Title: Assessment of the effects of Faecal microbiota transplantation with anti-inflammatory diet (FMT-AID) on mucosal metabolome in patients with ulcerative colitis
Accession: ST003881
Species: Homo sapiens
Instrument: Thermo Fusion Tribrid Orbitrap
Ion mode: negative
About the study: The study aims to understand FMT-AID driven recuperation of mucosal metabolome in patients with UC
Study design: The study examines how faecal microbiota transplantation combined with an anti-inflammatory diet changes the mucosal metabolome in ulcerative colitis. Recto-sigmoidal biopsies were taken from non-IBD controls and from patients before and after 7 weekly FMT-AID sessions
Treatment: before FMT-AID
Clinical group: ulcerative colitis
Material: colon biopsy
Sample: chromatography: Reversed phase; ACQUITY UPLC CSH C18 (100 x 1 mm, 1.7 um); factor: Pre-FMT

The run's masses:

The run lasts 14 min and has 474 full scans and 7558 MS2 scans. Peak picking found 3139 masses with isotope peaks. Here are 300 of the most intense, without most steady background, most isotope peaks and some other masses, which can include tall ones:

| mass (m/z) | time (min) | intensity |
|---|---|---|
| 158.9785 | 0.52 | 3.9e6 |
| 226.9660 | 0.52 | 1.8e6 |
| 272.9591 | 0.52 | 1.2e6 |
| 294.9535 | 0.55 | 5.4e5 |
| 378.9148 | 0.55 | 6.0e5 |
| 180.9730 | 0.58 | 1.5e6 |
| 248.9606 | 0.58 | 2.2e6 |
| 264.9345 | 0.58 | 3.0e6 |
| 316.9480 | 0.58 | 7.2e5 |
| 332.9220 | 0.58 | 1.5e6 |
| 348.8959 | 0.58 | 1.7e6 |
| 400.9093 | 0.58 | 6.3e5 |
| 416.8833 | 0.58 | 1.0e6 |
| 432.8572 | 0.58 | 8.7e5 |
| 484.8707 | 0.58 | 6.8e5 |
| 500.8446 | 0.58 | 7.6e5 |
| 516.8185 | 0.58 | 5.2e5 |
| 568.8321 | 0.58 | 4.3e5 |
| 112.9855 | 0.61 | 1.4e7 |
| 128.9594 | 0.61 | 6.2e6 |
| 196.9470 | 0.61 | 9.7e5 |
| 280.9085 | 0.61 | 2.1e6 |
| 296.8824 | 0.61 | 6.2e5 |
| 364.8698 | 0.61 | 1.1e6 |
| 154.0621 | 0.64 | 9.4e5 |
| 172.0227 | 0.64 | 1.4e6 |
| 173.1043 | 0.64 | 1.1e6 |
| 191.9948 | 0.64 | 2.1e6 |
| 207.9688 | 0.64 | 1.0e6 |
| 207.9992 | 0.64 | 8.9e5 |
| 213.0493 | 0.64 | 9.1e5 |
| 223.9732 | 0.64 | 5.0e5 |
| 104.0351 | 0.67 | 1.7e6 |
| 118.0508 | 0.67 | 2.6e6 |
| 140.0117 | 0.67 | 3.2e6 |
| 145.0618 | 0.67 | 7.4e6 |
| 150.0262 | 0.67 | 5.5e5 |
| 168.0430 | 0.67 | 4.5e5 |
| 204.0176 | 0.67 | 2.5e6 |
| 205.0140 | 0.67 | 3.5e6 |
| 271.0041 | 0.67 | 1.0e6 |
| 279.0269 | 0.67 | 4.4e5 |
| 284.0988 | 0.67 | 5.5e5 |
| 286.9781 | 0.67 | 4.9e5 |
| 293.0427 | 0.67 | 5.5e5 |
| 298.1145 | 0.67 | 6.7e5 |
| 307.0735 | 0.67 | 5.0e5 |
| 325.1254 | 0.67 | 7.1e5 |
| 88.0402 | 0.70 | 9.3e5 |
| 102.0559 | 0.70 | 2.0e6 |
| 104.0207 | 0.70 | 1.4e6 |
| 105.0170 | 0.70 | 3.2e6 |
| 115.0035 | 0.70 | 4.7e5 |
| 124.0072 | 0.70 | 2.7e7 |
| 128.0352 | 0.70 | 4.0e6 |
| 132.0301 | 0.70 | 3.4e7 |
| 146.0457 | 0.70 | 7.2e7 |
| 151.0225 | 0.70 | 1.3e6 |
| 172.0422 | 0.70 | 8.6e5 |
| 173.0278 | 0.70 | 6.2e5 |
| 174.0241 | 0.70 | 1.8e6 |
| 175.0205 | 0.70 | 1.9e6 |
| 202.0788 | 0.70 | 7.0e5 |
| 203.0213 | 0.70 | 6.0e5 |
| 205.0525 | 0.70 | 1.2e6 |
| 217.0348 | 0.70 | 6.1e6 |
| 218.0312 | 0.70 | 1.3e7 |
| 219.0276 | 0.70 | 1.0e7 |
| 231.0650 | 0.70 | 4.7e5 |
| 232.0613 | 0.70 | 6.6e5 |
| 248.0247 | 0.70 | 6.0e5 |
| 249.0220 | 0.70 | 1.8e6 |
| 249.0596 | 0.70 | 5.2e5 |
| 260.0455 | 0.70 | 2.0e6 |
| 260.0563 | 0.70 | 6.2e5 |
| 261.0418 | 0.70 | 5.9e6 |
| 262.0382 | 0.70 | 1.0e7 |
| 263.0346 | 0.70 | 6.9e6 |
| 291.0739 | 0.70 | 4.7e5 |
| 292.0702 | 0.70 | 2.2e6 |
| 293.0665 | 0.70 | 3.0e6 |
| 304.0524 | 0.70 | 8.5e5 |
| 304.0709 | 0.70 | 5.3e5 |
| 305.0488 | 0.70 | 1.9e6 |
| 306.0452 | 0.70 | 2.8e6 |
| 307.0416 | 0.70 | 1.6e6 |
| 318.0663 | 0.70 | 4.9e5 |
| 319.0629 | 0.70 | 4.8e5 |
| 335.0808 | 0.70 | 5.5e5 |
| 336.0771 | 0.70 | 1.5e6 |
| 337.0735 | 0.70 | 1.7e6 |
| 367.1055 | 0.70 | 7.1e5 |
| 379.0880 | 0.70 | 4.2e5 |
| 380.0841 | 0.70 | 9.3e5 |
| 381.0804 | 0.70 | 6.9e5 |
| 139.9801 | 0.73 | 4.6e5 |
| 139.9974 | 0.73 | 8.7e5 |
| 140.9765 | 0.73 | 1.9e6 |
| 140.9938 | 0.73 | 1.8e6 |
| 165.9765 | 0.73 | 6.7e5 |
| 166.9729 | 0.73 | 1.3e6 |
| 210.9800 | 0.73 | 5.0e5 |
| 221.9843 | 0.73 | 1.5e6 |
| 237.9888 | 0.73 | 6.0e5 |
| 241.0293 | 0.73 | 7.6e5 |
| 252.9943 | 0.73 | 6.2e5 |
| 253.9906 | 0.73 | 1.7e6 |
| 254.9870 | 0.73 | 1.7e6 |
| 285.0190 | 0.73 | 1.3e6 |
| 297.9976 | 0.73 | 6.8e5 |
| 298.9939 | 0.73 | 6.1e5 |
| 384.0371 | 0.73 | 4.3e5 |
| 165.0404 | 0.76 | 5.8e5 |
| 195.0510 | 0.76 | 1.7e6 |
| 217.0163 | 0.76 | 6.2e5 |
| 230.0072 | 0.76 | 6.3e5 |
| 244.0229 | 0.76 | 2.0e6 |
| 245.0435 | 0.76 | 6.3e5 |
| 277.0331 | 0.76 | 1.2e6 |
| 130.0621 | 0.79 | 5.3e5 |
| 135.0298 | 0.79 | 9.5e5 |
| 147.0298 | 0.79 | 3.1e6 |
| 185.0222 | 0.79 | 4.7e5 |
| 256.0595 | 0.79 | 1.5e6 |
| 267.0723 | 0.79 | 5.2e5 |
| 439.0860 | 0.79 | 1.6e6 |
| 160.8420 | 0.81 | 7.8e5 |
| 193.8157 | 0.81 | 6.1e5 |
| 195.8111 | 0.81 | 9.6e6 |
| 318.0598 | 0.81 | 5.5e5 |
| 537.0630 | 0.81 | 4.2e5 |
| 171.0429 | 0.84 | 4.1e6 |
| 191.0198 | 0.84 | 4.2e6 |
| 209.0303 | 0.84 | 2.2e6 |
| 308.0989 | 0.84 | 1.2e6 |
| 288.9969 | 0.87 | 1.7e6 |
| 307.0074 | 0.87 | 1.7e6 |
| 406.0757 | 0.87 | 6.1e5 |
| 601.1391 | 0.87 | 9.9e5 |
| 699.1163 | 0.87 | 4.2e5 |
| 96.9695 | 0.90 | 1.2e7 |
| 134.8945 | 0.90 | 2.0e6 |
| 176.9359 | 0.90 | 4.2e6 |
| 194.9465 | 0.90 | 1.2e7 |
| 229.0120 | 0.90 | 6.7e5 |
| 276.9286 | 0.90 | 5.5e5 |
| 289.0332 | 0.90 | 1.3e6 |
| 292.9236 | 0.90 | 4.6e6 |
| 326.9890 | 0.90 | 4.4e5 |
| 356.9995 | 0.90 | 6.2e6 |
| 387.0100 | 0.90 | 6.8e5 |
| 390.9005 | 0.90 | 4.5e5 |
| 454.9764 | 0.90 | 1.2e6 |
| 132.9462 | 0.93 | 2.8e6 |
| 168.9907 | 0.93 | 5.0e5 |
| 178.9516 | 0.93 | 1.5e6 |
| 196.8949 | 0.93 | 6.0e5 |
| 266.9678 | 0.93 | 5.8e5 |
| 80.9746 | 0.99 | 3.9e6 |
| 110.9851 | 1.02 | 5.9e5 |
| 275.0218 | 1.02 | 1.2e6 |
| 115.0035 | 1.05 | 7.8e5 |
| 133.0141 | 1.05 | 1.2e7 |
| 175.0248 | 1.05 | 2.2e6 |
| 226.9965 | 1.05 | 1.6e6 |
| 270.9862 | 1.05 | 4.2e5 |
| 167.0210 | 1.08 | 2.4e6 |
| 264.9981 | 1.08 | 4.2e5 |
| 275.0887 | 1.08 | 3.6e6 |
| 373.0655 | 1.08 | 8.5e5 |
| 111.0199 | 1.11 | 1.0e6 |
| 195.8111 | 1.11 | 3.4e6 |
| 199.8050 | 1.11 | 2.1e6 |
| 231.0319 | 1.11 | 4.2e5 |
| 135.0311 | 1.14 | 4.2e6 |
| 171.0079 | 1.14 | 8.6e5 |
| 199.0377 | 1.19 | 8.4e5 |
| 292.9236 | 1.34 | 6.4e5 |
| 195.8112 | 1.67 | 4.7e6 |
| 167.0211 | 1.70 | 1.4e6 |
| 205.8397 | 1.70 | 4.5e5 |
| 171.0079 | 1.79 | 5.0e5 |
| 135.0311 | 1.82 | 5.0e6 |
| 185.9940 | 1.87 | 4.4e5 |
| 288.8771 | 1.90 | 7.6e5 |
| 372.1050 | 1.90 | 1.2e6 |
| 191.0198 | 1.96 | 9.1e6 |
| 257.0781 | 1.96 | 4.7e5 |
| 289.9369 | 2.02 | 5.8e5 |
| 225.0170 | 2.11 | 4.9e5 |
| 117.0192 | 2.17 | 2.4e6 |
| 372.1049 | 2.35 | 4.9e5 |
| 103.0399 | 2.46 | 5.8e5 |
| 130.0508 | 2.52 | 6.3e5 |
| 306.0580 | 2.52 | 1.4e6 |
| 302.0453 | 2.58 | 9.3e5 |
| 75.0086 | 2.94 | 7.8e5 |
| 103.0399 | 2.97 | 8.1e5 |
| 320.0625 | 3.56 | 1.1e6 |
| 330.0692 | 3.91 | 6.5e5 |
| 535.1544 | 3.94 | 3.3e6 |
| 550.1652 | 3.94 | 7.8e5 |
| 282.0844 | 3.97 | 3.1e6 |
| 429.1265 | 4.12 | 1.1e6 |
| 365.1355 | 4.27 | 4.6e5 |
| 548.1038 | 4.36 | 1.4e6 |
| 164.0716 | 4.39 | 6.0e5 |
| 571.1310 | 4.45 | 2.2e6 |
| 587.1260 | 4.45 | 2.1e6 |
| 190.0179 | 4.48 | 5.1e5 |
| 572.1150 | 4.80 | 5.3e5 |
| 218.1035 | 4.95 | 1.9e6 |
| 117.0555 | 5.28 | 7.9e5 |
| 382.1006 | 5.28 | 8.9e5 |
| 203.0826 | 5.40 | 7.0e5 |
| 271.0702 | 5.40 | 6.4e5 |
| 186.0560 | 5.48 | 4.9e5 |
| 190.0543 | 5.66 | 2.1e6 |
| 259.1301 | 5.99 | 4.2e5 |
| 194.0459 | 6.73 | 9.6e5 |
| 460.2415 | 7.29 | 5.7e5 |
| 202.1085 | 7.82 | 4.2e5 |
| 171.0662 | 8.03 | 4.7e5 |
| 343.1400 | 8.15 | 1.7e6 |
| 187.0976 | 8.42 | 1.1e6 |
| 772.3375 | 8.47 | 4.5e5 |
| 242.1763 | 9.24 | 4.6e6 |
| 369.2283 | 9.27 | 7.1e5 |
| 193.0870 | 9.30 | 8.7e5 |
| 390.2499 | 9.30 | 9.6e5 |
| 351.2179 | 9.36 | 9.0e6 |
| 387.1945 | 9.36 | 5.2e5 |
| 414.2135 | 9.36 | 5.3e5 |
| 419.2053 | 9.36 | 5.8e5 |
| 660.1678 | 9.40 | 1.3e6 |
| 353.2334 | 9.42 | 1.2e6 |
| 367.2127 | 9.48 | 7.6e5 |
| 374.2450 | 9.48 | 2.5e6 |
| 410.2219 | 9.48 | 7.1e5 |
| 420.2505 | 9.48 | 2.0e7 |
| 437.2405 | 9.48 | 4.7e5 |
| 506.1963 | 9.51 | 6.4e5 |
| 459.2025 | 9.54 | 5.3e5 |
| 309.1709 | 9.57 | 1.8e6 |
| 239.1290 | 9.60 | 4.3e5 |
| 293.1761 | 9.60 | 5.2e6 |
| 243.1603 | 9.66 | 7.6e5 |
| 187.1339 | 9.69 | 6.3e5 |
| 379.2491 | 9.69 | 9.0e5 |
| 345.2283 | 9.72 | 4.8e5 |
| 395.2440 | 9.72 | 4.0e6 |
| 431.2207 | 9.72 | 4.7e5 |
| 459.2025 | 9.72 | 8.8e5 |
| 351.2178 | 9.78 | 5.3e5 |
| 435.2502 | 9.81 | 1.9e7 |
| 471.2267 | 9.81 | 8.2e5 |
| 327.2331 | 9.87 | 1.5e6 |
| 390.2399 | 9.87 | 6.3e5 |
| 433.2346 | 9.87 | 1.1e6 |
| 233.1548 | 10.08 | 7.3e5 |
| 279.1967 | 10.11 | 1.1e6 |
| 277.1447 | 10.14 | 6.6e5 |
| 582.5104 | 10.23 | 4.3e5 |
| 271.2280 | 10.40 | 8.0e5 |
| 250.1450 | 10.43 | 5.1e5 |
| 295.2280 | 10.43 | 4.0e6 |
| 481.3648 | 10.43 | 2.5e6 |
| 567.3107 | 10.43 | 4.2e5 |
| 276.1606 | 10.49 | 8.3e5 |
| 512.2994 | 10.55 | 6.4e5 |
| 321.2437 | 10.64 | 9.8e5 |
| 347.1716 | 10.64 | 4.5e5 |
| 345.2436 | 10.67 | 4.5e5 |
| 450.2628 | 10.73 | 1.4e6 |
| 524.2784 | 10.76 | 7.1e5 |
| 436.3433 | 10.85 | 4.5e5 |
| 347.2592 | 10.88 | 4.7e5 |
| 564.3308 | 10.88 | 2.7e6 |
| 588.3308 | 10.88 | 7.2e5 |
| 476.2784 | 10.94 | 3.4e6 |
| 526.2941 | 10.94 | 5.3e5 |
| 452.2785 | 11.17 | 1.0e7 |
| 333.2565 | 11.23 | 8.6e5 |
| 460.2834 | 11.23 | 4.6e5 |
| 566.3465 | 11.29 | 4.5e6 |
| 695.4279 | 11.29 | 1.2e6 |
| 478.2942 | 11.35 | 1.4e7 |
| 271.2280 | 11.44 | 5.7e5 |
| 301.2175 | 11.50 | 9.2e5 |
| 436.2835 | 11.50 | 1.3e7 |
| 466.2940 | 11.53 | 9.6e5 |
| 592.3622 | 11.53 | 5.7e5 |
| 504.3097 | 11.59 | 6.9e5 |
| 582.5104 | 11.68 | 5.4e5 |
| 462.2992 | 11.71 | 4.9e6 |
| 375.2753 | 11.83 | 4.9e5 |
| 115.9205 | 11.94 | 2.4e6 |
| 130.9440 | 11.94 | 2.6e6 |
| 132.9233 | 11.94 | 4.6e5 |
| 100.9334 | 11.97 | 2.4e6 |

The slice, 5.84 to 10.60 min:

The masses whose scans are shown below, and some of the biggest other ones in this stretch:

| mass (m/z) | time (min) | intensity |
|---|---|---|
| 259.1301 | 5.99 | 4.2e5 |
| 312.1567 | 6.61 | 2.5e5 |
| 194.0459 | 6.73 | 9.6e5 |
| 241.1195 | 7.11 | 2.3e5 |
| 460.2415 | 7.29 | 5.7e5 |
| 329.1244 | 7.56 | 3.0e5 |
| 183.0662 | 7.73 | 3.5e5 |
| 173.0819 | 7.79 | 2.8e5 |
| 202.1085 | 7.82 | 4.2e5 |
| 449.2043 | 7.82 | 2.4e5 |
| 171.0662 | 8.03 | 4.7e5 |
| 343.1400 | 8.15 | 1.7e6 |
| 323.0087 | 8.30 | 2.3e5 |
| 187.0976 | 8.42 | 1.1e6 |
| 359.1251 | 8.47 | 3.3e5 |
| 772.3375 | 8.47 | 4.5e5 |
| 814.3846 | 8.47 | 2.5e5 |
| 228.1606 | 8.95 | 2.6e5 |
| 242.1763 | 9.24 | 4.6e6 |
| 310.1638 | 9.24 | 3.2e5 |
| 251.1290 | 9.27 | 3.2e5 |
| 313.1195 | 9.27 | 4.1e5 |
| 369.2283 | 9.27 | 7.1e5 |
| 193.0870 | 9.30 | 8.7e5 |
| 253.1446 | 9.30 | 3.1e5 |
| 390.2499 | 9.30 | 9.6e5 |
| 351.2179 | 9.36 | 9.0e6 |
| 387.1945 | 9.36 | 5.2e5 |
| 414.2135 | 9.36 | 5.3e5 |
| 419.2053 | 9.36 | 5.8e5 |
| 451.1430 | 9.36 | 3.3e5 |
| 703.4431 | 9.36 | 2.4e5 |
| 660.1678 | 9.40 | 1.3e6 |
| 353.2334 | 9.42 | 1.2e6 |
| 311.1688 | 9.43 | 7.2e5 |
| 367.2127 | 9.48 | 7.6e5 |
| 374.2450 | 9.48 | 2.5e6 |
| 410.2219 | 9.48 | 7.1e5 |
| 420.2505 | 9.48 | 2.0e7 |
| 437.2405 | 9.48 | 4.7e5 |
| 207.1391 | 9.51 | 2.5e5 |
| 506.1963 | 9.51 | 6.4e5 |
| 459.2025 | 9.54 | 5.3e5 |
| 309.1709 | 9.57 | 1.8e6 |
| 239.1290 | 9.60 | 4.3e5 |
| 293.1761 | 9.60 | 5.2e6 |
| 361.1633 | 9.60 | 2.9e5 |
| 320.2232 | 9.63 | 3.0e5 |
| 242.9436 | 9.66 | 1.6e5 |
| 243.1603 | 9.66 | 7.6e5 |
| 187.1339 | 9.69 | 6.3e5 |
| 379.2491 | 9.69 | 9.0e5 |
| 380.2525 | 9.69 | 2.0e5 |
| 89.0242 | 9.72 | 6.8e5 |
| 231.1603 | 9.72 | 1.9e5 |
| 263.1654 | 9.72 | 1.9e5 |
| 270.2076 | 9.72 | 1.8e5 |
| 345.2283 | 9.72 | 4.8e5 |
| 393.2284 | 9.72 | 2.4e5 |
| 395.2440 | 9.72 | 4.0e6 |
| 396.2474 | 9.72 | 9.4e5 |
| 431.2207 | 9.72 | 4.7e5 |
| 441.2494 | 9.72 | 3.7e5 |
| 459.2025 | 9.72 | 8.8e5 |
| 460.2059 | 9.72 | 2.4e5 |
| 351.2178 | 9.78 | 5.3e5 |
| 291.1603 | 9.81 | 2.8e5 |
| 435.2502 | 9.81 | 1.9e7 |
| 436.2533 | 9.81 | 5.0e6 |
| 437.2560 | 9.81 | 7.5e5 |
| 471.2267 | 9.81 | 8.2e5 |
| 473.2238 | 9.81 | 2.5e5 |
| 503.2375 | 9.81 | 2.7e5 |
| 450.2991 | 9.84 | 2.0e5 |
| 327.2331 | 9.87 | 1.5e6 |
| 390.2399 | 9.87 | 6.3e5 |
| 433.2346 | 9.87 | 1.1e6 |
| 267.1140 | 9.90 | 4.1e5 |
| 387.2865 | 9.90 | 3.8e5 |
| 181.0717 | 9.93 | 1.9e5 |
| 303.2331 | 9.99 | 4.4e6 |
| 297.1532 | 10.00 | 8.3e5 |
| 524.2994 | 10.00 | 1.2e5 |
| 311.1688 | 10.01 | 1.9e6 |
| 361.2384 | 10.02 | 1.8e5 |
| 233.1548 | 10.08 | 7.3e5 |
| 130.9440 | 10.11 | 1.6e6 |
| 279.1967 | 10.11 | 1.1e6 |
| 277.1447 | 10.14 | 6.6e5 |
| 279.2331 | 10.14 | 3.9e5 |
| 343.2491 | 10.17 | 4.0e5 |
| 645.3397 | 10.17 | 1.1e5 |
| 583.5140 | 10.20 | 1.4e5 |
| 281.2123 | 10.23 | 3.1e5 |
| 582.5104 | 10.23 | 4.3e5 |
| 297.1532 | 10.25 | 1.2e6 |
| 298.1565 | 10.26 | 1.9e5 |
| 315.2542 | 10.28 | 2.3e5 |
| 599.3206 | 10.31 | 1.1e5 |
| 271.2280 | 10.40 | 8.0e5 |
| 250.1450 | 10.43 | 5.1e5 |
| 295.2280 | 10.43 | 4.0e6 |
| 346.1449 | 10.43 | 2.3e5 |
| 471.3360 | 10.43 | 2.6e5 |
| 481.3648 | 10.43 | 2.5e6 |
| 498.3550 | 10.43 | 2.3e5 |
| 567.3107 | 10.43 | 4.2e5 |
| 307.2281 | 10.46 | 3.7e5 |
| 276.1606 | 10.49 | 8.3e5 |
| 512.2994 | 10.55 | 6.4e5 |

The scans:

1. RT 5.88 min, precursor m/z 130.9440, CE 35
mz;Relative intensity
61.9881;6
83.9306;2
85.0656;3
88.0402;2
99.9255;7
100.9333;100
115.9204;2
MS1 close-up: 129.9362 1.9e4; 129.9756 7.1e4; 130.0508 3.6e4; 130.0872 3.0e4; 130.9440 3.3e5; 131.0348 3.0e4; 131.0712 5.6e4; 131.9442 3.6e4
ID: Likely inorganic or metal-containing ion. Estimated probability 0.80.

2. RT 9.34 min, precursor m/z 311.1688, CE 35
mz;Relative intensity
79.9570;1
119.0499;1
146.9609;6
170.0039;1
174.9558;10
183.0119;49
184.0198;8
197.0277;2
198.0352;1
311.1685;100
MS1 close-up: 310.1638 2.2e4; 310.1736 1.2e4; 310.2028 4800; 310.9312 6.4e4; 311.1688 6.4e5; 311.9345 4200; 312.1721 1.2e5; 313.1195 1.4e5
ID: Ion C17H27O3S-, likely [M-H]- of C17H28O3S; structure open. Estimated probability 1.00.
Annotated peaks:
  311.1685 C17H27O3S- (precursor)
  197.0277 C9H9O3S-
  184.0198 C8H8O3S-•
  183.0119 C8H7O3S-
Candidates for C17H28O3S [M-H]-, with the chance of each:
  12% 4-undecan-3-ylbenzenesulfonic acid, CCCCCCCCC(CC)c1ccc(S(=O)(=O)O)cc1
  11% 4-undecan-6-ylbenzenesulfonic acid, CCCCCC(CCCCC)c1ccc(S(=O)(=O)O)cc1
  6% 4-undecan-2-ylbenzenesulfonic acid, CCCCCCCCCC(C)c1ccc(S(=O)(=O)O)cc1
  5% C11-LAS, CCCCCCC(CCCC)c1ccc(S(=O)(=O)O)cc1
  66% other

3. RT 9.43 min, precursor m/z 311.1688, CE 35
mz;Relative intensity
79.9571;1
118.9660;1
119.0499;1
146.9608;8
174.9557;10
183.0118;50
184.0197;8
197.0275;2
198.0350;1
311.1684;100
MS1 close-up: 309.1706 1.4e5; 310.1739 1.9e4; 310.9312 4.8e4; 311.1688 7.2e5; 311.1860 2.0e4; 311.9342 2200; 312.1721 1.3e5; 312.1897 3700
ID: Ion C17H27O3S-, likely [M-H]- of C17H28O3S; structure open. Estimated probability 1.00.
Annotated peaks:
  311.1684 C17H27O3S- (precursor)
  197.0275 C9H9O3S-
  184.0197 C8H8O3S-•
  183.0118 C8H7O3S-
Candidates for C17H28O3S [M-H]-, with the chance of each:
  12% 4-undecan-3-ylbenzenesulfonic acid, CCCCCCCCC(CC)c1ccc(S(=O)(=O)O)cc1
  11% 4-undecan-6-ylbenzenesulfonic acid, CCCCCC(CCCCC)c1ccc(S(=O)(=O)O)cc1
  6% 4-undecan-2-ylbenzenesulfonic acid, CCCCCCCCCC(C)c1ccc(S(=O)(=O)O)cc1
  5% C11-LAS, CCCCCCC(CCCC)c1ccc(S(=O)(=O)O)cc1
  66% other

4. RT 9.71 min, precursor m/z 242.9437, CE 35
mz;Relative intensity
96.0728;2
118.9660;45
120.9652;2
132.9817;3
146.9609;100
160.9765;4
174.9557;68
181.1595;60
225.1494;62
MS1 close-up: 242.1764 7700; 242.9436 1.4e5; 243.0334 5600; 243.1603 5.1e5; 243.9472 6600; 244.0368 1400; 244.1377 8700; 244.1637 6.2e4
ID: Likely inorganic or metal-containing ion. A better scan would help confirm this. Estimated probability 0.78. The spectrum may be mixed.

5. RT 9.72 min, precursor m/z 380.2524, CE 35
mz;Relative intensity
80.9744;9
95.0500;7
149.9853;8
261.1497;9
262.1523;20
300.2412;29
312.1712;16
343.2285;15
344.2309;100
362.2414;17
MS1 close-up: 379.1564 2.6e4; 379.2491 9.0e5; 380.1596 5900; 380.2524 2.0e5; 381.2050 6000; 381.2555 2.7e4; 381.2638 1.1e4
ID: The ion is C22H35O5-. The selected precursor is its M+1 isotope peak.

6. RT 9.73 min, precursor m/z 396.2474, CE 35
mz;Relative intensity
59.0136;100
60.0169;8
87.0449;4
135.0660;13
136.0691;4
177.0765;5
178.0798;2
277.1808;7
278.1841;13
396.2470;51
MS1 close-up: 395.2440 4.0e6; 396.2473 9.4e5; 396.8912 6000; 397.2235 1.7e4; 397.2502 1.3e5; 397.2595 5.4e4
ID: [M-H]- of C22H36O6; best candidate, uncertain: CC(C)(C)c1cc(CCC(=O)OCC(CO)(CO)CO)cc(C(C)(C)C)c1O. The selected precursor is its M+1 isotope peak. Estimated probability 0.68.

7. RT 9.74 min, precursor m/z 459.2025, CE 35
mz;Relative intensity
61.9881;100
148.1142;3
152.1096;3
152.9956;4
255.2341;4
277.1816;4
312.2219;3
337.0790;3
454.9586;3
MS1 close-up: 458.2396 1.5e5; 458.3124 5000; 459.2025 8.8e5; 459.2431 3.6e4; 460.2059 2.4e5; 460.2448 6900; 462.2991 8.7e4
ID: Best ion formula, uncertain: C25H31O8-. A better scan would help confirm this. Some main peaks are unassigned, so the spectrum may be mixed.

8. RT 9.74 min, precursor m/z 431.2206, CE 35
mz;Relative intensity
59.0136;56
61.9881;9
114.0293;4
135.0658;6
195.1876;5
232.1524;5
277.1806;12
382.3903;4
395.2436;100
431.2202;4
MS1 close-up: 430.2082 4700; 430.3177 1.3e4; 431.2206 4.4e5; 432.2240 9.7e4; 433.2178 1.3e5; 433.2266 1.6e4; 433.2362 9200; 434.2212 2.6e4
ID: [M+Cl]- of C22H36O6; best candidate, uncertain: CC(C)(C)c1cc(CCC(=O)OCC(CO)(CO)CO)cc(C(C)(C)C)c1O. Estimated probability 0.61.
Annotated peaks:
  431.2202 C22H36ClO6- (precursor)
  395.2436 C22H35O6-
  277.1806 C17H25O3-
  135.0658 C5H11O4-
  59.0136 C2H3O2-
Candidates for C22H36O6 [M+Cl]-, with the chance of each:
  61% CC(C)(C)c1cc(CCC(=O)OCC(CO)(CO)CO)cc(C(C)(C)C)c1O
  6% CCCCc1cc(CCC(=O)OCC(CO)(CO)CO)cc(CCCC)c1O
  33% other

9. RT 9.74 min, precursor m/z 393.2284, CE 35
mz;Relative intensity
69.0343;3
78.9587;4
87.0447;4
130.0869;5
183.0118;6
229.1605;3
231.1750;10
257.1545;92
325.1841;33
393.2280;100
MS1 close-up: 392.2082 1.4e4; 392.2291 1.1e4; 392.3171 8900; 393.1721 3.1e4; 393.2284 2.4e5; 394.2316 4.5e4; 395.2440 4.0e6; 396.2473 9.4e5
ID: Ion C22H33O6-, likely [M-H]- of C22H34O6; structure open. Estimated probability 0.75.
Annotated peaks:
  393.2280 C22H33O6- (precursor)
  257.1545 C17H21O2-
  231.1750 C16H23O-
  87.0447 C4H7O2-
Candidates for C22H34O6 [M-H]-, with the chance of each:
  20% CC(C)(C)c1cc(C=CC(=O)OCC(CO)(CO)CO)cc(C(C)(C)C)c1O (in silico)
  80% other

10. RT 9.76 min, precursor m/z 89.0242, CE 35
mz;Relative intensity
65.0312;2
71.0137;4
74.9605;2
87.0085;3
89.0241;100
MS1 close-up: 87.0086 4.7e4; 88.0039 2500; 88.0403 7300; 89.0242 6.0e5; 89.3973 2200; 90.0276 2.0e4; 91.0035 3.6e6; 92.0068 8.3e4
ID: The ion is C3H5O3-. Possibly formed in the source.

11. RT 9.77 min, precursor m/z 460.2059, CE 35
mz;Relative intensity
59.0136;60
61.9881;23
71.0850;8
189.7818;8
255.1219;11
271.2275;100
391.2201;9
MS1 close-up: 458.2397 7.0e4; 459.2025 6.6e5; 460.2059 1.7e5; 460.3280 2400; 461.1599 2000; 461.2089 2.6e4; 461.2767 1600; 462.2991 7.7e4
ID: Best ion formula, uncertain: C25H31O8-. The selected precursor is its M+1 isotope peak.

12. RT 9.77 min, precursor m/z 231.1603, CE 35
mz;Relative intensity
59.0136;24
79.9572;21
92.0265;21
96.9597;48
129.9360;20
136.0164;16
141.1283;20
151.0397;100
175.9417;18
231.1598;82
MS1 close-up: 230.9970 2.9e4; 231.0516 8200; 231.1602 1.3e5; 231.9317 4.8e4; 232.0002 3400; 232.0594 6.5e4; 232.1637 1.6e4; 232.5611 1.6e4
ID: Best ion formula, uncertain: C12H23O4-. A better scan would help confirm this. Some main peaks are unassigned, so the spectrum may be mixed.

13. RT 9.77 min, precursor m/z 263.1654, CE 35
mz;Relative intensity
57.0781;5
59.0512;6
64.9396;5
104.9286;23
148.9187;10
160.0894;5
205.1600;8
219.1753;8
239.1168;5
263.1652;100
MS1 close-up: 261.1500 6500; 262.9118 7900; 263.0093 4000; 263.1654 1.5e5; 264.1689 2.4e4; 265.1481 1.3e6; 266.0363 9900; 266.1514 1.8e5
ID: The ion is C16H23O3-. Possibly formed in the source.

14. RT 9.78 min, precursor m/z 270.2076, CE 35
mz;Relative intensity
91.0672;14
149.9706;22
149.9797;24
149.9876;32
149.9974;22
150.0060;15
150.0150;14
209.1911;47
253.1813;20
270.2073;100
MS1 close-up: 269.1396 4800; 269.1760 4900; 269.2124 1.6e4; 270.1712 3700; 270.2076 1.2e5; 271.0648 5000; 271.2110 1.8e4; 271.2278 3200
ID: Ion C15H28NO3-, likely [M-H]- of C15H29NO3; structure open. Some main peaks are unassigned, so the spectrum may be mixed.

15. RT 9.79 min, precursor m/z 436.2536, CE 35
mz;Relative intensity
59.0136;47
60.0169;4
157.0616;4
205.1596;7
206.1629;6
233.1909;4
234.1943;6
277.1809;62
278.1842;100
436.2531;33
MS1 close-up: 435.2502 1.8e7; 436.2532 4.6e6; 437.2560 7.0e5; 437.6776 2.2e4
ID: Ion C23H35N2O6-, likely [M-H]- of C23H36N2O6; structure open. The selected precursor is its M+1 isotope peak. Estimated probability 0.90.

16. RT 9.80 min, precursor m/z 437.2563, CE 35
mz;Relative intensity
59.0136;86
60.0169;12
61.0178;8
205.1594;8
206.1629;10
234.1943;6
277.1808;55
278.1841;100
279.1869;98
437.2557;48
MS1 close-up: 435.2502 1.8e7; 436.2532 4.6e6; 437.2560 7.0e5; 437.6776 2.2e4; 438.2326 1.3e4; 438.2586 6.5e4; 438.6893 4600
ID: Not annotated.

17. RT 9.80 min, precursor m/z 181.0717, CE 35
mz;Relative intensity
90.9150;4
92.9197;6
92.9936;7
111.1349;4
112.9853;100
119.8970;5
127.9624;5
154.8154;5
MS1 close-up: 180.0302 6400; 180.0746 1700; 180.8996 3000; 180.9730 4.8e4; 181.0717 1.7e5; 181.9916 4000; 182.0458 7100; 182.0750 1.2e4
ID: Best ion formula, uncertain: C6H13O6-. Some main peaks are unassigned, so the spectrum may be mixed.

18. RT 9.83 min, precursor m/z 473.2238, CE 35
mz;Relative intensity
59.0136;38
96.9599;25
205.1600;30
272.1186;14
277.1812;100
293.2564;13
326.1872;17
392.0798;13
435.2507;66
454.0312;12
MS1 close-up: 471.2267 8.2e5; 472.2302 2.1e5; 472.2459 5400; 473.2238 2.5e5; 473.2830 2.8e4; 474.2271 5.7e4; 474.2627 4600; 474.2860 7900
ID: Best ion formula, uncertain: C23H36ClN2O6-. The selected precursor is its M+2 isotope peak.

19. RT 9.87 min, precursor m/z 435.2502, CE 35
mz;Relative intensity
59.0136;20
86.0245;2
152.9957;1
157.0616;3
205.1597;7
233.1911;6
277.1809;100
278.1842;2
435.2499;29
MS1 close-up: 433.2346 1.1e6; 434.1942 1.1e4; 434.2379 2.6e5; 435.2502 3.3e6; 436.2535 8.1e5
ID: Ion C23H35N2O6-, likely [M-H]- of C23H36N2O6; structure open. Estimated probability 0.97. Class: Carboxylic acids and derivatives.
Annotated peaks:
  435.2499 C23H35N2O6- (precursor)
  277.1809 C17H25O3-
  233.1911 C16H25O-
  205.1597 C14H21O-
  59.0136 C2H3O2-
Candidates for C23H36N2O6 [M-H]-, with the chance of each:
  22% CC(C)(C)c1cc(CCC(=O)OCCNC(=O)C(=O)NCCO)cc(C(C)(C)C)c1O (in silico)
  78% other

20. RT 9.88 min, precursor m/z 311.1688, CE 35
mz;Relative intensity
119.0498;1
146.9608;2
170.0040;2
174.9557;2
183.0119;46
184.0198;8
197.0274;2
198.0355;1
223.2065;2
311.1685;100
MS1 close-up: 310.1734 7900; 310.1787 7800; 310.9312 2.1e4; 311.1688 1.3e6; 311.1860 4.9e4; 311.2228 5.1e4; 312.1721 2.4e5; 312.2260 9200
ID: Ion C17H27O3S-, likely [M-H]- of C17H28O3S; structure open. Estimated probability 0.99.
Annotated peaks:
  311.1685 C17H27O3S- (precursor)
  197.0274 C9H9O3S-
  184.0198 C8H8O3S-•
  183.0119 C8H7O3S-
Candidates for C17H28O3S [M-H]-, with the chance of each:
  13% 4-undecan-3-ylbenzenesulfonic acid, CCCCCCCCC(CC)c1ccc(S(=O)(=O)O)cc1
  11% 4-undecan-6-ylbenzenesulfonic acid, CCCCCC(CCCCC)c1ccc(S(=O)(=O)O)cc1
  7% C11-LAS, CCCCCCC(CCCC)c1ccc(S(=O)(=O)O)cc1
  7% 4-undecan-2-ylbenzenesulfonic acid, CCCCCCCCCC(C)c1ccc(S(=O)(=O)O)cc1
  62% other

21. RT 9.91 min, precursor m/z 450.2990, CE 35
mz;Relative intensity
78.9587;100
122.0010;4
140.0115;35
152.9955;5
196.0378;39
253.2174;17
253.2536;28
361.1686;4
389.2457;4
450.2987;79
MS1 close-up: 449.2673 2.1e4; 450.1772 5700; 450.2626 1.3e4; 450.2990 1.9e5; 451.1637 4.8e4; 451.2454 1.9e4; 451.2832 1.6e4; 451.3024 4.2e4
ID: The ion is C22H45NO6P-. Estimated probability 1.00.
Annotated peaks:
  450.2987 C22H45NO6P- (precursor)
  253.2536 C17H33O-
  253.2174 C16H29O2-
  196.0378 C5H11NO5P-
  152.9955 C3H6O5P-
  140.0115 C2H7NO4P-
  78.9587 O3P-

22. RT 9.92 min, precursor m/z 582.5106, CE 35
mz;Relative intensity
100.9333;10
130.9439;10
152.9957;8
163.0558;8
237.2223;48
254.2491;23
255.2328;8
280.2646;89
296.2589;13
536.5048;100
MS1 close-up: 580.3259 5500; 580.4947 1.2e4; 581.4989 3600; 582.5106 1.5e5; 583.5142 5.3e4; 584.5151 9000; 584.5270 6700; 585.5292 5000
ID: The ion is C35H68NO5-. Estimated probability 1.00.
Annotated peaks:
  536.5048 C34H66NO3-
  296.2589 C18H34NO2-
  280.2646 C18H34NO-
  255.2328 C16H31O2-
  254.2491 C16H32NO-
  237.2223 C16H29O-

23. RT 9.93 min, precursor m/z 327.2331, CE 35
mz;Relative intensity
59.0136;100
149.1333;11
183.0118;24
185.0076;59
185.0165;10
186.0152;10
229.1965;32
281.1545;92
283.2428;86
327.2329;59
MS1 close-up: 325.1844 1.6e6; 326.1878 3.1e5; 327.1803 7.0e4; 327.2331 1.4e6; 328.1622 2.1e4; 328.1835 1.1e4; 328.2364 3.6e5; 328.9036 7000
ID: [M-H]- of FA 22:6, C22H32O2. Estimated probability 0.94.
Annotated peaks:
  327.2329 C22H31O2- (precursor)
  283.2428 C21H31-
  229.1965 C17H25-
  149.1333 C11H17-
  59.0136 C2H3O2-

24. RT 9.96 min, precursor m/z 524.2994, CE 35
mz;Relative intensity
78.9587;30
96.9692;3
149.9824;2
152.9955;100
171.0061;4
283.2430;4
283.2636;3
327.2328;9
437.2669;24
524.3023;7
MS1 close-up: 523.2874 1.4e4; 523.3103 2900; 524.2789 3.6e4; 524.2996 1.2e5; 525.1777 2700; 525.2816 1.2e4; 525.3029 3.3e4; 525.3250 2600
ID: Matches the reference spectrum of LPS 18:0: C24H48NO9P, ion [M-H]-. Branching and the place of the chain on the backbone are not determined.
Annotated peaks:
  524.3023 C24H47NO9P- (precursor)
  437.2669 C21H42O7P-
  283.2636 C18H35O2-
  171.0061 C3H8O6P-
  152.9955 C3H6O5P-
  78.9587 O3P-

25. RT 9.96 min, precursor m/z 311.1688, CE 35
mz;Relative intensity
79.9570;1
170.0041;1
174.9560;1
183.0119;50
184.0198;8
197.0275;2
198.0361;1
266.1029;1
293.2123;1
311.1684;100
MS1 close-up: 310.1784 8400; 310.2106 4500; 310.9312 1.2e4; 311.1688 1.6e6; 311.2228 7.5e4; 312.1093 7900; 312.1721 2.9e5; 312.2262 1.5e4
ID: Ion C17H27O3S-, likely [M-H]- of C17H28O3S; structure open. Estimated probability 0.99.
Annotated peaks:
  311.1684 C17H27O3S- (precursor)
  197.0275 C9H9O3S-
  184.0198 C8H8O3S-•
  183.0119 C8H7O3S-
Candidates for C17H28O3S [M-H]-, with the chance of each:
  13% 4-undecan-3-ylbenzenesulfonic acid, CCCCCCCCC(CC)c1ccc(S(=O)(=O)O)cc1
  11% 4-undecan-6-ylbenzenesulfonic acid, CCCCCC(CCCCC)c1ccc(S(=O)(=O)O)cc1
  7% C11-LAS, CCCCCCC(CCCC)c1ccc(S(=O)(=O)O)cc1
  7% 4-undecan-2-ylbenzenesulfonic acid, CCCCCCCCCC(C)c1ccc(S(=O)(=O)O)cc1
  62% other

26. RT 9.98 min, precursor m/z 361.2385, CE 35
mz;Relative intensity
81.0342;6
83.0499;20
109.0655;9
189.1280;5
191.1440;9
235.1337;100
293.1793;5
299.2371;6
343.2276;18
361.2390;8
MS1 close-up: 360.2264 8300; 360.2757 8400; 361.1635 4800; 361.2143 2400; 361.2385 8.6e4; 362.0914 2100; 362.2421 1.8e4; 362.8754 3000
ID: Ion C22H33O4-, likely [M-H]- of C22H34O4; structure open. Estimated probability 0.96.
Annotated peaks:
  361.2390 C22H33O4- (precursor)
  343.2276 C22H31O3-
  299.2371 C21H31O-
  235.1337 C14H19O3-
  191.1440 C13H19O-
  189.1280 C13H17O-
  109.0655 C7H9O-
  83.0499 C5H7O-
  81.0342 C5H5O-
Candidates for C22H34O4 [M-H]-, with the chance of each:
  13% C=CC1CC(=O)C(CC=CCCCC(=O)O)C1C=CC(O)CCCCC
  4% O=C(O)CCCC=CCC1C2CCC(O2)C1C=CC(O)C1CCCCC1
  83% other

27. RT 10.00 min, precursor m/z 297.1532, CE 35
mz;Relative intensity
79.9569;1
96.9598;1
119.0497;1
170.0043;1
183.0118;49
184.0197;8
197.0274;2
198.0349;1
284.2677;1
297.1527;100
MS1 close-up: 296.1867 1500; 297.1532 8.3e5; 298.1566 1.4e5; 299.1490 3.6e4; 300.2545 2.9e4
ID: Ion C16H25O3S-, likely [M-H]- of C16H26O3S; structure open. Estimated probability 1.00.
Annotated peaks:
  297.1527 C16H25O3S- (precursor)
  197.0274 C9H9O3S-
  184.0197 C8H8O3S-•
  183.0118 C8H7O3S-
Candidates for C16H26O3S [M-H]-, with the chance of each:
  19% 4-decan-3-ylbenzenesulfonic acid, CCCCCCCC(CC)c1ccc(S(=O)(=O)O)cc1
  7% 4-decan-2-ylbenzenesulfonic acid, CCCCCCCCC(C)c1ccc(S(=O)(=O)O)cc1
  5% 4-decylbenzenesulfonic acid, CCCCCCCCCCc1ccc(S(=O)(=O)O)cc1
  4% 4-decan-5-ylbenzenesulfonic acid, CCCCCC(CCCC)c1ccc(S(=O)(=O)O)cc1
  4% C10-LAS, CCCCCCC(CCC)c1ccc(S(=O)(=O)O)cc1
  61% other

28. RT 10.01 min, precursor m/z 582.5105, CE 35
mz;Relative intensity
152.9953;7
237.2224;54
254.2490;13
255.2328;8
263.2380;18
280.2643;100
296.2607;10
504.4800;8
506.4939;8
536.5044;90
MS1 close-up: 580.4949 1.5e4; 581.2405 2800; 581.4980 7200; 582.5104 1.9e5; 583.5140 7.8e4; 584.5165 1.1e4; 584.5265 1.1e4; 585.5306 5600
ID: The ion is C35H68NO5-. Estimated probability 1.00.
Annotated peaks:
  536.5044 C34H66NO3-
  506.4939 C33H64NO2-
  280.2643 C18H34NO-
  263.2380 C18H31O-
  255.2328 C16H31O2-
  254.2490 C16H32NO-
  237.2224 C16H29O-

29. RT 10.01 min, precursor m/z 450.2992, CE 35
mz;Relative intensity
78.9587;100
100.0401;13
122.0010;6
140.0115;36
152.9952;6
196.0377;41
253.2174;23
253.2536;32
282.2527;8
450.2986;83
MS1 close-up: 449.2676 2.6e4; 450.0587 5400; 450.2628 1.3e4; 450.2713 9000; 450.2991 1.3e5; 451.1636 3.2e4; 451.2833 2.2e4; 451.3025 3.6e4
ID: The ion is C22H45NO6P-. Estimated probability 1.00. Class: Glycerophospholipids.
Annotated peaks:
  450.2986 C22H45NO6P- (precursor)
  253.2536 C17H33O-
  253.2174 C16H29O2-
  196.0377 C5H11NO5P-
  152.9952 C3H6O5P-
  140.0115 C2H7NO4P-
  122.0010 C2H5NO3P-
  100.0401 C4H6NO2-
  78.9587 O3P-

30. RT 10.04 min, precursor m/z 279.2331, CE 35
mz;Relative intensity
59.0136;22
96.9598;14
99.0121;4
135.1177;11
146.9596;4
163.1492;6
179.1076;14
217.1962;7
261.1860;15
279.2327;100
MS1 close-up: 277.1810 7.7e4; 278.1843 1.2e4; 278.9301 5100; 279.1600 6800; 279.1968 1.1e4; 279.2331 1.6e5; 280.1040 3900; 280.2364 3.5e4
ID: Ion C18H31O2-, likely [M-H]- of C18H32O2; structure open. Estimated probability 0.95.
Annotated peaks:
  279.2327 C18H31O2- (precursor)
  217.1962 C16H25-
  179.1076 C11H15O2-
  163.1492 C12H19-
  135.1177 C10H15-
  59.0136 C2H3O2-

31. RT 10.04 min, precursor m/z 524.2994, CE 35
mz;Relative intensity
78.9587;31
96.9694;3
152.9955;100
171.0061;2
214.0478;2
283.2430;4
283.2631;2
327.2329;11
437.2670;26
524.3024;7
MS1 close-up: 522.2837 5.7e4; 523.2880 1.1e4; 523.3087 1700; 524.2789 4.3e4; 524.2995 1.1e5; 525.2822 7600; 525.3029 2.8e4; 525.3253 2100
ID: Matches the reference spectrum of LPS 18:0: C24H48NO9P, ion [M-H]-.
Annotated peaks:
  524.3024 C24H47NO9P- (precursor)
  437.2670 C21H42O7P-
  283.2631 C18H35O2-
  171.0061 C3H8O6P-
  152.9955 C3H6O5P-
  78.9587 O3P-

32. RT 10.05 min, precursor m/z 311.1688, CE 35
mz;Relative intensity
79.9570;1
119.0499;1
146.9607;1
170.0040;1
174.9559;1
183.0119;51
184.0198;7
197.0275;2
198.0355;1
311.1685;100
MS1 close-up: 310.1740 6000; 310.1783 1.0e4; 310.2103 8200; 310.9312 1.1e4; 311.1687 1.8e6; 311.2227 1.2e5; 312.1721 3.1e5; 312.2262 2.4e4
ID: Ion C17H27O3S-, likely [M-H]- of C17H28O3S; structure open. Estimated probability 0.99.
Annotated peaks:
  311.1685 C17H27O3S- (precursor)
  197.0275 C9H9O3S-
  184.0198 C8H8O3S-•
  183.0119 C8H7O3S-
Candidates for C17H28O3S [M-H]-, with the chance of each:
  13% 4-undecan-3-ylbenzenesulfonic acid, CCCCCCCCC(CC)c1ccc(S(=O)(=O)O)cc1
  11% 4-undecan-6-ylbenzenesulfonic acid, CCCCCC(CCCCC)c1ccc(S(=O)(=O)O)cc1
  7% C11-LAS, CCCCCCC(CCCC)c1ccc(S(=O)(=O)O)cc1
  7% 4-undecan-2-ylbenzenesulfonic acid, CCCCCCCCCC(C)c1ccc(S(=O)(=O)O)cc1
  62% other

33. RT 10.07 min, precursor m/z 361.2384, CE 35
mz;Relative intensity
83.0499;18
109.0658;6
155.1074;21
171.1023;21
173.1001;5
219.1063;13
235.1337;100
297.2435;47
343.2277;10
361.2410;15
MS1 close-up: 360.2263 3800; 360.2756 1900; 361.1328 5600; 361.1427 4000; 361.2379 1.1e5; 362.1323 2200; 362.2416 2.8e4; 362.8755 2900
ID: The ion is C22H33O4-. Estimated probability 0.99.
Annotated peaks:
  361.2410 C22H33O4- (precursor)
  343.2277 C22H31O3-
  235.1337 C14H19O3-
  171.1023 C9H15O3-
  155.1074 C9H15O2-
  109.0658 C7H9O-
  83.0499 C5H7O-
Candidates for C22H34O4 [M-H]-, with the chance of each:
  23% O=C(O)CCCCCCC1C(=O)C=CC1C=CC(O)CC1CCCCC1
  5% CC#CCC(C)(C)C(O)C=CC1CCC(=O)C1CCCCCCC(=O)O
  3% O=C(O)CCCC=CCC1C2CCC(O2)C1C=CC(O)C1CCCCC1
  69% other

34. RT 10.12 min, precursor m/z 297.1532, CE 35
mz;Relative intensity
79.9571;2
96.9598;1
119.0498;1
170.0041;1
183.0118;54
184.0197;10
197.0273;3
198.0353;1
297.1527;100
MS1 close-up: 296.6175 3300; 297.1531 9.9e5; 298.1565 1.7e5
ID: Ion C16H25O3S-, likely [M-H]- of C16H26O3S; structure open. Estimated probability 1.00.
Annotated peaks:
  297.1527 C16H25O3S- (precursor)
  197.0273 C9H9O3S-
  184.0197 C8H8O3S-•
  183.0118 C8H7O3S-
Candidates for C16H26O3S [M-H]-, with the chance of each:
  19% 4-decan-3-ylbenzenesulfonic acid, CCCCCCCC(CC)c1ccc(S(=O)(=O)O)cc1
  7% 4-decan-2-ylbenzenesulfonic acid, CCCCCCCCC(C)c1ccc(S(=O)(=O)O)cc1
  5% 4-decylbenzenesulfonic acid, CCCCCCCCCCc1ccc(S(=O)(=O)O)cc1
  4% 4-decan-5-ylbenzenesulfonic acid, CCCCCC(CCCC)c1ccc(S(=O)(=O)O)cc1
  4% C10-LAS, CCCCCCC(CCC)c1ccc(S(=O)(=O)O)cc1
  61% other

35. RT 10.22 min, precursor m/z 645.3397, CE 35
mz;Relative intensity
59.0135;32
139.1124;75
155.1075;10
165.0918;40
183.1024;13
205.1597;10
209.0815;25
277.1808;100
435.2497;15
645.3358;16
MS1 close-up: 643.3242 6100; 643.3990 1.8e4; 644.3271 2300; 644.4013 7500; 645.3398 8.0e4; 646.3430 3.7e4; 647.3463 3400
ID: Candidate ion formulas, none certain: C34H49N2O10- 0.56. The first would be C34H50N2O10 as [M-H]-. If C34H49N2O10-: fragment formulas: 435.2497 C23H35N2O6-, 277.1808 C17H25O3-, 209.0815 C11H13O4-, 205.1597 C14H21O-, 183.1024 C10H15O3-, 165.0918 C10H13O2-, 155.1075 C9H15O2-, 139.1124 C9H15O-, 59.0135 C2H3O2-.

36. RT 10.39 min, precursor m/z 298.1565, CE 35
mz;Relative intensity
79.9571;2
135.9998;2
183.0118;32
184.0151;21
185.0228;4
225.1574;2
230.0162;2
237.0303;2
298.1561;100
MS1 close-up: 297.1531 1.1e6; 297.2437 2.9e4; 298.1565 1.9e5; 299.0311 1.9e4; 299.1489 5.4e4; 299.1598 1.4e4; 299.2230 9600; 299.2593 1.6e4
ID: Ion C16H25O3S-, likely [M-H]- of C16H26O3S; structure open. The selected precursor is its M+1 isotope peak. Estimated probability 0.93.

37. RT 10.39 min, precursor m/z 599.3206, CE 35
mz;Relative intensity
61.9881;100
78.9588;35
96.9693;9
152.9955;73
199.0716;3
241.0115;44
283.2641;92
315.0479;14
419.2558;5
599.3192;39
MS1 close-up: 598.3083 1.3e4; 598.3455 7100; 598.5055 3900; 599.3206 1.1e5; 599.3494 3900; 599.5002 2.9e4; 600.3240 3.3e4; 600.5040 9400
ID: The ion is C27H52O12P-. Estimated probability 1.00.
Annotated peaks:
  599.3192 C27H52O12P- (precursor)
  419.2558 C21H40O6P-
  315.0479 C9H16O10P-
  283.2641 C18H35O2-
  241.0115 C6H10O8P-
  152.9955 C3H6O5P-
  96.9693 H2O4P-
  78.9588 O3P-

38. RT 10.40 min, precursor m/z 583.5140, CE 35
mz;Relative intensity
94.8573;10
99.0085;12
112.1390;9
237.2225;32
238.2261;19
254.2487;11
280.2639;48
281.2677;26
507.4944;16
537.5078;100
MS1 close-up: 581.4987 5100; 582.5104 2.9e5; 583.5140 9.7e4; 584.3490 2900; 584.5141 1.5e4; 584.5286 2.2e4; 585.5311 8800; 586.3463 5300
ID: The ion is C35H68NO5-. The selected precursor is its M+1 isotope peak.

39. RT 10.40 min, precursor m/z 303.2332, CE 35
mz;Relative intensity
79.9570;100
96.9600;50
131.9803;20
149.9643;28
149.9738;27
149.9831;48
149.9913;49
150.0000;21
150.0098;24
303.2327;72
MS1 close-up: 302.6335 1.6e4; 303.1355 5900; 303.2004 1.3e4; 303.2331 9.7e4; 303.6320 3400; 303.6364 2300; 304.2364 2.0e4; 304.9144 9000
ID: Best ion formula, uncertain: C20H31O2-. A better scan would help confirm this. Some main peaks are unassigned, so the spectrum may be mixed.

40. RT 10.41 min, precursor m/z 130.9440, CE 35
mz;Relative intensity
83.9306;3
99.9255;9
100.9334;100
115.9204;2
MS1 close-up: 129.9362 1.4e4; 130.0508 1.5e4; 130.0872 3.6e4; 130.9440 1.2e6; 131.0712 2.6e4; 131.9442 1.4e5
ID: Likely inorganic or metal-containing ion. Estimated probability 0.80.

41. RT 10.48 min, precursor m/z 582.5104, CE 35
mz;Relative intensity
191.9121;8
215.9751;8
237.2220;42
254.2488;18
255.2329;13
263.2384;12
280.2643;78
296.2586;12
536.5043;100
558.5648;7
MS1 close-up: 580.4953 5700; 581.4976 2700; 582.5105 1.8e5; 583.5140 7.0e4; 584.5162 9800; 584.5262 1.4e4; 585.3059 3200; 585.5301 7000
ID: The ion is C35H68NO5-. Estimated probability 1.00.
Annotated peaks:
  536.5043 C34H66NO3-
  296.2586 C18H34NO2-
  280.2643 C18H34NO-
  263.2384 C18H31O-
  255.2329 C16H31O2-
  254.2488 C16H32NO-
  237.2220 C16H29O-

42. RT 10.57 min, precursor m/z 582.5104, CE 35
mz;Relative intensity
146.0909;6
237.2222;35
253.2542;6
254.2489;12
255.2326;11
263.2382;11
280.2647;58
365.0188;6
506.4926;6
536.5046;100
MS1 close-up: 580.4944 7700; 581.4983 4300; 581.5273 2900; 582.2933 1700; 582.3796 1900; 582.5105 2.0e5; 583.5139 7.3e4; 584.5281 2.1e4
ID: The ion is C35H68NO5-. Estimated probability 1.00.
Annotated peaks:
  536.5046 C34H66NO3-
  506.4926 C33H64NO2-
  280.2647 C18H34NO-
  263.2382 C18H31O-
  255.2326 C16H31O2-
  254.2489 C16H32NO-
  253.2542 C17H33O-
  237.2222 C16H29O-

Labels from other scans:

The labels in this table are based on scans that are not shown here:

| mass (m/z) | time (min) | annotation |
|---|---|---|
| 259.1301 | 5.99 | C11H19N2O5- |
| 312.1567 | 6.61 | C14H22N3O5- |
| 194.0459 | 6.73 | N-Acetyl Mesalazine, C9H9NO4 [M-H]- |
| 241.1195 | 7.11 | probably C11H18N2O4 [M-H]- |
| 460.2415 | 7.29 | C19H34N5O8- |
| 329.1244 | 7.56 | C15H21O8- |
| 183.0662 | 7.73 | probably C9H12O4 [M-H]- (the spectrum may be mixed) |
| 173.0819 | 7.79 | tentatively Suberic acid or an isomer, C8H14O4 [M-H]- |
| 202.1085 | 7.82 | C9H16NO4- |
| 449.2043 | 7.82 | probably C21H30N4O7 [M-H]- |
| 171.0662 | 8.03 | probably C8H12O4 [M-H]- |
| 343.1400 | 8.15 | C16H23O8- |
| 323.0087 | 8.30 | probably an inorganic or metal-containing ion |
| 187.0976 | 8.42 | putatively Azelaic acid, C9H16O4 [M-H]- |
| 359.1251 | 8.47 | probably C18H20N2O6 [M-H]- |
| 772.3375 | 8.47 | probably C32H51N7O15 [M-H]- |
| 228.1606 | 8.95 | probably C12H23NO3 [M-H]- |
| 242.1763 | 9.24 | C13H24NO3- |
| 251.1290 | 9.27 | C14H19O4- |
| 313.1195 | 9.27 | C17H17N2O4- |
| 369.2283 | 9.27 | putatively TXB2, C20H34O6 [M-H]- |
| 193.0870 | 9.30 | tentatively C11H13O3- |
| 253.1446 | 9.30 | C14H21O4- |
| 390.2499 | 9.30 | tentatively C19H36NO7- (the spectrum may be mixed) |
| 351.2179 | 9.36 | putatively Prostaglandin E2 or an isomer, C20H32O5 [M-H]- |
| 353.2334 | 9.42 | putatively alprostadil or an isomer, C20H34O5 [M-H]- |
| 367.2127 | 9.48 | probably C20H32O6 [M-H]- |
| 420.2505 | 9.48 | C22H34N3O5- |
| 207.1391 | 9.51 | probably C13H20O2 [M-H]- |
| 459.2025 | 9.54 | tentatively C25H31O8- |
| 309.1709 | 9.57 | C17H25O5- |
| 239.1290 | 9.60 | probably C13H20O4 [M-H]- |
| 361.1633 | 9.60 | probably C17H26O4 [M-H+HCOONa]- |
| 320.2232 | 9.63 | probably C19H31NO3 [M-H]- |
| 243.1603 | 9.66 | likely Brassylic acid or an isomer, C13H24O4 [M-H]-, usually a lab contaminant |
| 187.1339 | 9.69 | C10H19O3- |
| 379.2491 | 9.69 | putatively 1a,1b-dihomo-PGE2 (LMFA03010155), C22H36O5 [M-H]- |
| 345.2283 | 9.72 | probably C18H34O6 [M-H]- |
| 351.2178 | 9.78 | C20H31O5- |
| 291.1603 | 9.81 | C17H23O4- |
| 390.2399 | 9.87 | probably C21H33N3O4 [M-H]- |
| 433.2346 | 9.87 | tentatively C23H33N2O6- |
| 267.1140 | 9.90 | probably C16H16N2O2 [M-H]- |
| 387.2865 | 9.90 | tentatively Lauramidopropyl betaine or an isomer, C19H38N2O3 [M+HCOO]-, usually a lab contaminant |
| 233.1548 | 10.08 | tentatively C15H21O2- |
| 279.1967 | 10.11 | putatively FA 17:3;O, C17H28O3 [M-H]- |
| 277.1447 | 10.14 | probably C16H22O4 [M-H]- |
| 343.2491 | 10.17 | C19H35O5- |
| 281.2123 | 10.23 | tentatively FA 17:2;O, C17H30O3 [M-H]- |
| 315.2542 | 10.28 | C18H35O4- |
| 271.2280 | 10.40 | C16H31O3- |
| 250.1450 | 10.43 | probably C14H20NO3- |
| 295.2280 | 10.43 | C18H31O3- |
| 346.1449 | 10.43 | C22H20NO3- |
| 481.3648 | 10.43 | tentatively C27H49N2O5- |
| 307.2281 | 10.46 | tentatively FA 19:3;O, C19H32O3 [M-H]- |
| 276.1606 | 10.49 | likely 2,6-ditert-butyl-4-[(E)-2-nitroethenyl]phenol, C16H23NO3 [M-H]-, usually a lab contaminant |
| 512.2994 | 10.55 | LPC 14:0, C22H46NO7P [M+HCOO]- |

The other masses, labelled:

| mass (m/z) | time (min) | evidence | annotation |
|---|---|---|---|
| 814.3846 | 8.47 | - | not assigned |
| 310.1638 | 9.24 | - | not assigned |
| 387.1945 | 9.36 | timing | probably [M+Cl]- of the molecule that gives 351.2179 (putatively Prostaglandin E2 or an isomer) |
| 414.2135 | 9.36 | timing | probably [M+NO3]- of the molecule that gives 351.2179 (putatively Prostaglandin E2 or an isomer) |
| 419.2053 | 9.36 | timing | probably [M-H+HCOONa]- of the molecule that gives 351.2179 (putatively Prostaglandin E2 or an isomer) |
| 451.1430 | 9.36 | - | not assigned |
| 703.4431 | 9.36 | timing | probably [2M-H]- of the molecule that gives 351.2179 (putatively Prostaglandin E2 or an isomer) |
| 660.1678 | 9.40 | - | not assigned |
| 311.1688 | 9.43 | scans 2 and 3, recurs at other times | probably C17H28O3S [M-H]- (perhaps background, or a peak's tail) |
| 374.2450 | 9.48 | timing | probably [M-H]- of the molecule that gives 420.2505 (C21H33N3O3) |
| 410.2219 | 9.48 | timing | probably [M+Cl]- of the molecule that gives 420.2505 (C21H33N3O3) |
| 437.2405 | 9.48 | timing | probably [M+NO3]- of the molecule that gives 420.2505 (C21H33N3O3) |
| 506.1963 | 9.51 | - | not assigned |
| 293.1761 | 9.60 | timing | probably [M-H]- of the molecule that gives 361.1633 (C17H26O4) |
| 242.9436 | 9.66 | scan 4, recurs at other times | probably an inorganic or metal-containing ion (perhaps background, or a peak's tail) |
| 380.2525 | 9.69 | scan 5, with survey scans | probably an isotope peak of 379.2491 |
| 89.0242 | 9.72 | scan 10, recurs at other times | probably C3H5O3- (perhaps background, or a peak's tail) |
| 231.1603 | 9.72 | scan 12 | tentatively C12H23O4- (the spectrum may be mixed) |
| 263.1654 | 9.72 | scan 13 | probably C16H23O3- |
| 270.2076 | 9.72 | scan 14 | probably C15H29NO3 [M-H]- (the spectrum may be mixed) |
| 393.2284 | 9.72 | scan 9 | probably C22H34O6 [M-H]- |
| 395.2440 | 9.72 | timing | probably [M-H]- of the molecule that gives 431.2207 (C22H36O6), usually a lab contaminant |
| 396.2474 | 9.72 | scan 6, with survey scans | probably an isotope peak of 395.2440 |
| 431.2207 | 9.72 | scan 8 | tentatively CC(C)(C)c1cc(CCC(=O)OCC(CO)(CO)CO)cc(C(C)(C)C)c1O, C22H36O6 [M+Cl]-, usually a lab contaminant |
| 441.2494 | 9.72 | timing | probably [M+HCOO]- of the molecule that gives 431.2207 (C22H36O6), usually a lab contaminant |
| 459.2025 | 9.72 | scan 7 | tentatively C25H31O8- (the spectrum may be mixed) |
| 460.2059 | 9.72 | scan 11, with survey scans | probably an isotope peak of 459.2025 |
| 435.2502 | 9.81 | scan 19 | probably C23H36N2O6 [M-H]- |
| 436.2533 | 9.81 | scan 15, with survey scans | probably an isotope peak of 435.2502 |
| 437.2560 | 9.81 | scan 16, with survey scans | probably an isotope peak of 435.2502 |
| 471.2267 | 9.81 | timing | probably [M+Cl]- of the molecule that gives 435.2502 (C23H36N2O6) |
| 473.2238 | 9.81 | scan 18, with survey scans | probably an isotope peak of 471.2267 |
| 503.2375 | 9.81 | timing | probably [M-H+HCOONa]- of the molecule that gives 435.2502 (C23H36N2O6) |
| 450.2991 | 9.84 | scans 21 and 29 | C22H45NO6P- |
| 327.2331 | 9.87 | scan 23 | FA 22:6, C22H32O2 [M-H]- |
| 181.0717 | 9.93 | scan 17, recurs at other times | tentatively C6H13O6- (the spectrum may be mixed) (perhaps background, or a peak's tail) |
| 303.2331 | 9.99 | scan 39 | tentatively C20H31O2- (the spectrum may be mixed) |
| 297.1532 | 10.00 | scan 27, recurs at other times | probably C16H26O3S [M-H]- (perhaps background, or a peak's tail) |
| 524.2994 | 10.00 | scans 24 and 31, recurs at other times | putatively LPS 18:0, C24H48NO9P [M-H]- (perhaps background, or a peak's tail) |
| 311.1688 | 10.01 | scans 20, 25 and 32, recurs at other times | probably C17H28O3S [M-H]- (perhaps background, or a peak's tail) |
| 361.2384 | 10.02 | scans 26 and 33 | probably C22H34O4 [M-H]- |
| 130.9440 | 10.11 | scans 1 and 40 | probably an inorganic or metal-containing ion |
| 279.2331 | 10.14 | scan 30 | probably C18H32O2 [M-H]- |
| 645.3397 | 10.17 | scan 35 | not assigned |
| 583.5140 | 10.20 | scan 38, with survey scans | probably an isotope peak of 582.5104 |
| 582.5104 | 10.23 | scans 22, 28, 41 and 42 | C35H68NO5- |
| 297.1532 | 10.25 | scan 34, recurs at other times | probably C16H26O3S [M-H]- (perhaps background, or a peak's tail) |
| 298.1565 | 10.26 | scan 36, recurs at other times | perhaps an isotope peak of C16H25O3S- (perhaps background, or a peak's tail) |
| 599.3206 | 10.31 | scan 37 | C27H52O12P- |
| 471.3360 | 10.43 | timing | probably [M+Cl]- of the molecule that gives 481.3648 (tentatively C26H48N2O3) |
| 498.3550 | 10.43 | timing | probably [M+NO3]- of the molecule that gives 481.3648 (tentatively C26H48N2O3) |
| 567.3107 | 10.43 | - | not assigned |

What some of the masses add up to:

- At 9.36 min, 5 masses probably come from one molecule, putatively Prostaglandin E2 or an isomer (C20H32O5): 351.2179 [M-H]-, 387.1945 [M+Cl]-, 414.2135 [M+NO3]-, 419.2053 [M-H+HCOONa]- and 703.4431 [2M-H]-.
- At 9.48 min, 4 masses probably come from one molecule, C21H33N3O3: 420.2505 [M+HCOO]-, 374.2450 [M-H]-, 410.2219 [M+Cl]- and 437.2405 [M+NO3]-.
- At 9.60 min, 2 masses probably come from one molecule, C17H26O4: 361.1633 [M-H+HCOONa]- and 293.1761 [M-H]-.
- At 9.72 min, 3 masses probably come from one molecule, tentatively CC(C)(C)c1cc(CCC(=O)OCC(CO)(CO)CO)cc(C(C)(C)C)c1O (C22H36O6), usually a lab contaminant: 431.2207 [M+Cl]-, 395.2440 [M-H]- and 441.2494 [M+HCOO]-.
- At 9.81 min, 3 masses probably come from one molecule, C23H36N2O6: 435.2502 [M-H]-, 471.2267 [M+Cl]- and 503.2375 [M-H+HCOONa]-.
- At 10.43 min, 3 masses probably come from one molecule, C26H48N2O3: 481.3648 [M+HCOO]-, 471.3360 [M+Cl]- and 498.3550 [M+NO3]-.